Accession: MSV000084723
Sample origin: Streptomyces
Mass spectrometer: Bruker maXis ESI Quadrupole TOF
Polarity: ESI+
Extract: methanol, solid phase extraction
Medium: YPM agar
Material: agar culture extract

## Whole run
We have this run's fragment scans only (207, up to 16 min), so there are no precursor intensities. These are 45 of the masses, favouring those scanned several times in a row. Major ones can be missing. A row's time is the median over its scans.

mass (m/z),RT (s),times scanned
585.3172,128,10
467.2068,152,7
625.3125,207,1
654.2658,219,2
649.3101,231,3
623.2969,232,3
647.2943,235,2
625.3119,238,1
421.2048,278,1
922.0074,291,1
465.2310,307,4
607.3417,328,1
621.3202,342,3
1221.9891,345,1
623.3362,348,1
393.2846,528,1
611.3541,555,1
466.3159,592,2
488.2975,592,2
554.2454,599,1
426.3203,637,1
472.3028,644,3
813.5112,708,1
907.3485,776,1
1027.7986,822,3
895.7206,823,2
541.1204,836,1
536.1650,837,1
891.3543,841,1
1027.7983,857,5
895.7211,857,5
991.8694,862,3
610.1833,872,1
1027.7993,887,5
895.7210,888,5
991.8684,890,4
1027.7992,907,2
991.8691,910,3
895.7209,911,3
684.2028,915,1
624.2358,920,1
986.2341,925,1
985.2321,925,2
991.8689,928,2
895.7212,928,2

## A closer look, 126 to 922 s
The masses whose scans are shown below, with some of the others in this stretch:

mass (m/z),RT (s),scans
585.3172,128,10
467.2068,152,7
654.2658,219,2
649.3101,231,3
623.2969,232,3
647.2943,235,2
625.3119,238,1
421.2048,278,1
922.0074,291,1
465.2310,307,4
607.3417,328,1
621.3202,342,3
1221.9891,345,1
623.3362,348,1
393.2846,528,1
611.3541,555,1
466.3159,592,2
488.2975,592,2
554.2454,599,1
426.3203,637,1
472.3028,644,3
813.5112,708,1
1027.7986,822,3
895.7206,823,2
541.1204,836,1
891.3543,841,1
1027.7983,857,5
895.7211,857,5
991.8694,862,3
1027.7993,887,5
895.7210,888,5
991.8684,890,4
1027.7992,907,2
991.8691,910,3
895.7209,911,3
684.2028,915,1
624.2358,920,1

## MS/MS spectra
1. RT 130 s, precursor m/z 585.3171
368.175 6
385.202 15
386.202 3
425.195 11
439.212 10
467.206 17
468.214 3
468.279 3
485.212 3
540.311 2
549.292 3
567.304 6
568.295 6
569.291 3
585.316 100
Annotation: Mass differences fit NH3 to 568.295. Formula candidates: C32H45N2O8+, score 0.33; C27H45N4O10+, score 0.09. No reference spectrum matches.

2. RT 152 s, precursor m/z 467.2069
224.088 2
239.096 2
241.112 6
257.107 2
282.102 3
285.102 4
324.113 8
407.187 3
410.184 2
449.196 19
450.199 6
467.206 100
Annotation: Mass differences fit H2O to 449.196, C2H4O2 to 407.187. Formula candidates: C19H35N2O9S+, score 0.08. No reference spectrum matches.

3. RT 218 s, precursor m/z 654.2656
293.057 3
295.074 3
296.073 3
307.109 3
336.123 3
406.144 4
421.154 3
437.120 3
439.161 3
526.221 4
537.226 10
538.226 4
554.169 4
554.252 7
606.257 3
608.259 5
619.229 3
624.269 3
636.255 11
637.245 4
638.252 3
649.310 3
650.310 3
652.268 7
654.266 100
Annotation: Mass differences fit NH3 to 637.245, H2O to 636.255, H2O + NH3 to 619.229. No confident formula. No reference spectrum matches.

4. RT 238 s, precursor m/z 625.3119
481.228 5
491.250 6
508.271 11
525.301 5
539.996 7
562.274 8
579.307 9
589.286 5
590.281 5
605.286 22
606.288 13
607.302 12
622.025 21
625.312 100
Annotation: Mass differences fit H2O to 607.302, H2O + NH3 to 590.281, CH2O2 to 579.307. No confident formula. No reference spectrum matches.

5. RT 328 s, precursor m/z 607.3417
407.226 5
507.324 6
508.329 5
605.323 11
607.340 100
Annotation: C27H48N6NaO8+; most likely C27H48N6O8 as [M+Na]+. No structure assigned. Estimated probability 0.88. Likely class: Macrolactams. A better scan would help confirm this.
Structure candidates for C27H48N6O8 [M+Na]+, most likely first:
  dehydroxynocardamine, O=C1CCC(O)=NCCCCCN=C(O)CCC(O)=NCCCCCN(O)C(=O)CCC(O)=NCCCCCN1O, p=0.28
  something else, p=0.72

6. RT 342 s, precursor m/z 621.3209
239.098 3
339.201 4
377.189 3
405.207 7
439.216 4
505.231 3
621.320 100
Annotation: C27H46N6NaO9+; most likely C27H46N6O9 as [M+Na]+. No structure assigned. Estimated probability 0.76. Likely class: Macrolactams. A better scan would help confirm this.
Structure candidates for C27H46N6O9 [M+Na]+, most likely first:
  O=C1C=CC(=O)N(O)CCCCCNC(=O)CCC(=O)N(O)CCCCCNC(=O)CCC(=O)N(O)CCCCCN1 (in silico), p=0.13
  something else, p=0.87
Annotated peaks:
  m/z 239.098 C6H15N4O6+
  m/z 621.320 C27H46N6NaO9+ precursor

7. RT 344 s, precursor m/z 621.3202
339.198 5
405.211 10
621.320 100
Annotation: C27H46N6NaO9+; most likely C27H46N6O9 as [M+Na]+. No structure assigned. Estimated probability 0.76. Likely class: Macrolactams. A better scan would help confirm this.
Structure candidates for C27H46N6O9 [M+Na]+, most likely first:
  O=C1C=CC(=O)N(O)CCCCCNC(=O)CCC(=O)N(O)CCCCCNC(=O)CCC(=O)N(O)CCCCCN1 (in silico), p=0.13
  something else, p=0.87

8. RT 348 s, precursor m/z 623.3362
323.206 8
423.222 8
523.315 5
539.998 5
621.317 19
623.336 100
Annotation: C27H48N6NaO9+; most likely C27H48N6O9 as [M+Na]+. No structure assigned.

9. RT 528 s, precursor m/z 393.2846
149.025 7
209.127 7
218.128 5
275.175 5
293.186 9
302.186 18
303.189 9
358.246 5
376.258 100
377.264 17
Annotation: Tentatively CC(C)(C)C(=O)Nc1cc(NC(=O)C(C)(C)C)cc(NC(=O)C(C)(C)C)c1 (C21H33N3O3, [M+NH4]+). Estimated probability 0.66. Likely class: Benzene and substituted derivatives.
Structure candidates for C21H33N3O3 [M+NH4]+, most likely first:
  CC(C)(C)C(=O)Nc1cc(NC(=O)C(C)(C)C)cc(NC(=O)C(C)(C)C)c1, p=0.66
  N-[3,5-bis(2-methylbutanoylamino)phenyl]-2-methylbutanamide, CCC(C)C(=O)Nc1cc(NC(=O)C(C)CC)cc(NC(=O)C(C)CC)c1, p=0.05
  something else, p=0.29
Annotated peaks:
  m/z 149.025 C8H5O3+
  m/z 209.127 C11H17N2O2+ (C10H20N2O lost)
  m/z 218.128 C12H16N3O+ (C9H21NO2 lost)
  m/z 275.175 C16H23N2O2+ (C5H14N2O lost)
  m/z 293.186 C16H25N2O3+ (C5H12N2 lost)
  m/z 358.246 C21H32N3O2+ (H2O + NH3 lost)
  m/z 376.258 C21H34N3O3+ (NH3 lost)

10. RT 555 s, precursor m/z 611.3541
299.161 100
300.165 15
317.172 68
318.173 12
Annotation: Formula candidates: C29H56O11P+, score 0.10. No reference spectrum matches.

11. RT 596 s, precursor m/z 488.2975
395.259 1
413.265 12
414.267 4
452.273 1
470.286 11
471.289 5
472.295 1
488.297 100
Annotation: [M+Na]+ of C26H43NO6; probably glycocholic acid, CC(CCC(=O)NCC(=O)O)C1CCC2C3C(O)CC4CC(O)CCC4(C)C3CC(O)C12C or a near isomer. Estimated probability 0.81. Likely class: Steroids and steroid derivatives.
Structure candidates for C26H43NO6 [M+Na]+, most likely first:
  glycocholic acid, CC(CCC(=O)NCC(=O)O)C1CCC2C3C(O)CC4CC(O)CCC4(C)C3CC(O)C12C, p=0.39
  CC(CCC(=O)NCC(=O)O)C1CCC2C3CC(O)C4CC(O)CCC4(C)C3CC(O)C12C, p=0.11
  CC(CCC(=O)NCC(=O)O)C1CCC2C3(O)CCC4CC(O)CCC4(C)C3CC(O)C12C, p=0.05
  something else, p=0.45
Annotated peaks:
  m/z 413.265 C24H38NaO4+ (C2H5NO2 lost)
  m/z 470.286 C26H41NNaO5+ (H2O lost)
  m/z 488.297 C26H43NNaO6+ precursor

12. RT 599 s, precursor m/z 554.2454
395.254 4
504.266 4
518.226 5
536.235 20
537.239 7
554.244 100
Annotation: Mass differences fit H2O to 536.235, 2 H2O to 518.226. No confident formula. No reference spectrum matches.

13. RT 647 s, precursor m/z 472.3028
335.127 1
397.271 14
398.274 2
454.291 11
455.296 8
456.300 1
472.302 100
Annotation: Tentatively glycodeoxycholic acid, CC(CCC(=O)NCC(=O)O)C1CCC2C3CCC4CC(O)CCC4(C)C3CC(O)C12C (C26H43NO5, [M+Na]+). Estimated probability 0.68. Likely class: Steroids and steroid derivatives.
Structure candidates for C26H43NO5 [M+Na]+, most likely first:
  glycodeoxycholic acid, CC(CCC(=O)NCC(=O)O)C1CCC2C3CCC4CC(O)CCC4(C)C3CC(O)C12C, p=0.68
  Glycoursodeoxycholic acid, CC(CCC(=O)NCC(=O)O)C1CCC2C3C(O)CC4CC(O)CCC4(C)C3CCC12C, p=0.04
  Glycohyodeoxycholic acid, CC(CCC(=O)NCC(=O)O)C1CCC2C3CC(O)C4CC(O)CCC4(C)C3CCC12C, p=0.04
  something else, p=0.24
Annotated peaks:
  m/z 397.271 C24H38NaO3+ (C2H5NO2 lost)
  m/z 454.291 C26H41NNaO4+ (H2O lost)
  m/z 472.302 C26H43NNaO5+ precursor

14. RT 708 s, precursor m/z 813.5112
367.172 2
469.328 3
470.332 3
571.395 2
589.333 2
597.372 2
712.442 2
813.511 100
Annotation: Tentatively oligomycin A, CCC1C=CC=CCC(C)C(O)C(C)(O)C(=O)C(C)C(O)C(C)C(=O)C(C)C(O)C(C)C=CC(=O)OC2C(C)C(CC1)OC1(CCC(C)C(CC(C)O)O1)C2C (C45H74O11, [M+Na]+). Estimated probability 0.62.
Structure candidates for C45H74O11 [M+Na]+, most likely first:
  oligomycin A, CCC1C=CC=CCC(C)C(O)C(C)(O)C(=O)C(C)C(O)C(C)C(=O)C(C)C(O)C(C)C=CC(=O)OC2C(C)C(CC1)OC1(CCC(C)C(CC(C)O)O1)C2C, p=0.62
  CCC1C=CC=CCC(C)C(O)C(C)(O)C(=O)C(C)C(O)C(C)C(=O)C(C)C(O)C(C)C=CC(=O)OC2C(C)C(CC1)OC1(CCCC(CC(C)O)O1)C2CC, p=0.05
  CCC1C2CCC(C)C=CC=CCC(C)C(O)C(C)(O)C(=O)C(C)C(O)C(C)C(=O)C(C)C(O)C(C)C=CC(=O)OC1C(C)C1(CCC(C)C(CC(C)O)O1)O2, p=0.05
  CCC1C=CC=CCC(C)C(O)C(C)C(=O)C(C)C(O)C(C)C(=O)C(C)C(O)C(CO)C=CC(=O)OC2C(C)C(CC1)OC1(CCC(C)C(CC(C)O)O1)C2C (in silico), p=0.04
  something else, p=0.24

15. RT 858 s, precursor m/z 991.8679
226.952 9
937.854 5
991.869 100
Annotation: Reads as siloxane background ion. A better scan would help confirm this. Estimated probability 0.93.

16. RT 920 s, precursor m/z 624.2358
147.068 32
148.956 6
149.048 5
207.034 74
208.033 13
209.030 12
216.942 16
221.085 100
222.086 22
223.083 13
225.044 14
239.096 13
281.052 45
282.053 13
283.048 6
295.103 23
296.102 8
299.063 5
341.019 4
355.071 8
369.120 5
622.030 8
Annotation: Reads as siloxane background ion. Estimated probability 0.95.

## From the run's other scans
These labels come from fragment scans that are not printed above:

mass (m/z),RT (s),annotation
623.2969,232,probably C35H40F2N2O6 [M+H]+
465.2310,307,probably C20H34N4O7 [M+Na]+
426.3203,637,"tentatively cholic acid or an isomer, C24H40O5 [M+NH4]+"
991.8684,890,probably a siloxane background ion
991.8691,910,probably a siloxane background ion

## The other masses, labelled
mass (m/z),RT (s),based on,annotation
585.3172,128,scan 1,unknown
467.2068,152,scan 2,unknown
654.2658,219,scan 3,unknown
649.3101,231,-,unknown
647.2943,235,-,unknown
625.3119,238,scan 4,unknown
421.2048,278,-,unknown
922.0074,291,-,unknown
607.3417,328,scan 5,probably C27H48N6O8 [M+Na]+
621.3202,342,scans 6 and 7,probably C27H46N6O9 [M+Na]+
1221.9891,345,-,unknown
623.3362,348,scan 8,probably C27H48N6O9 [M+Na]+
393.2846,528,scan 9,"tentatively CC(C)(C)C(=O)Nc1cc(NC(=O)C(C)(C)C)cc(NC(=O)C(C)(C)C)c1, C21H33N3O3 [M+NH4]+, usually a lab contaminant"
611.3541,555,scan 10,unknown
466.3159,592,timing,probably [M+H]+ of the molecule that gives 488.2975 (likely glycocholic acid or an isomer)
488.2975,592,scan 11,"likely glycocholic acid or an isomer, C26H43NO6 [M+Na]+"
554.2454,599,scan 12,unknown
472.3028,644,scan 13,"tentatively glycodeoxycholic acid, C26H43NO5 [M+Na]+"
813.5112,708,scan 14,"tentatively oligomycin A, C45H74O11 [M+Na]+"
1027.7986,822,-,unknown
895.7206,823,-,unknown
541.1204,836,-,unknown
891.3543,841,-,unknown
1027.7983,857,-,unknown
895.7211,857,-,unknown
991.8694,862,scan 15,probably a siloxane background ion
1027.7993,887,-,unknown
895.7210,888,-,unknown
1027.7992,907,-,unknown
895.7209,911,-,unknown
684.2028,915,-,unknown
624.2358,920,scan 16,probably a siloxane background ion

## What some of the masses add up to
- At 592 s, 2 masses probably come from one molecule, likely glycocholic acid or an isomer (C26H43NO6): 488.2975 [M+Na]+ and 466.3159 [M+H]+.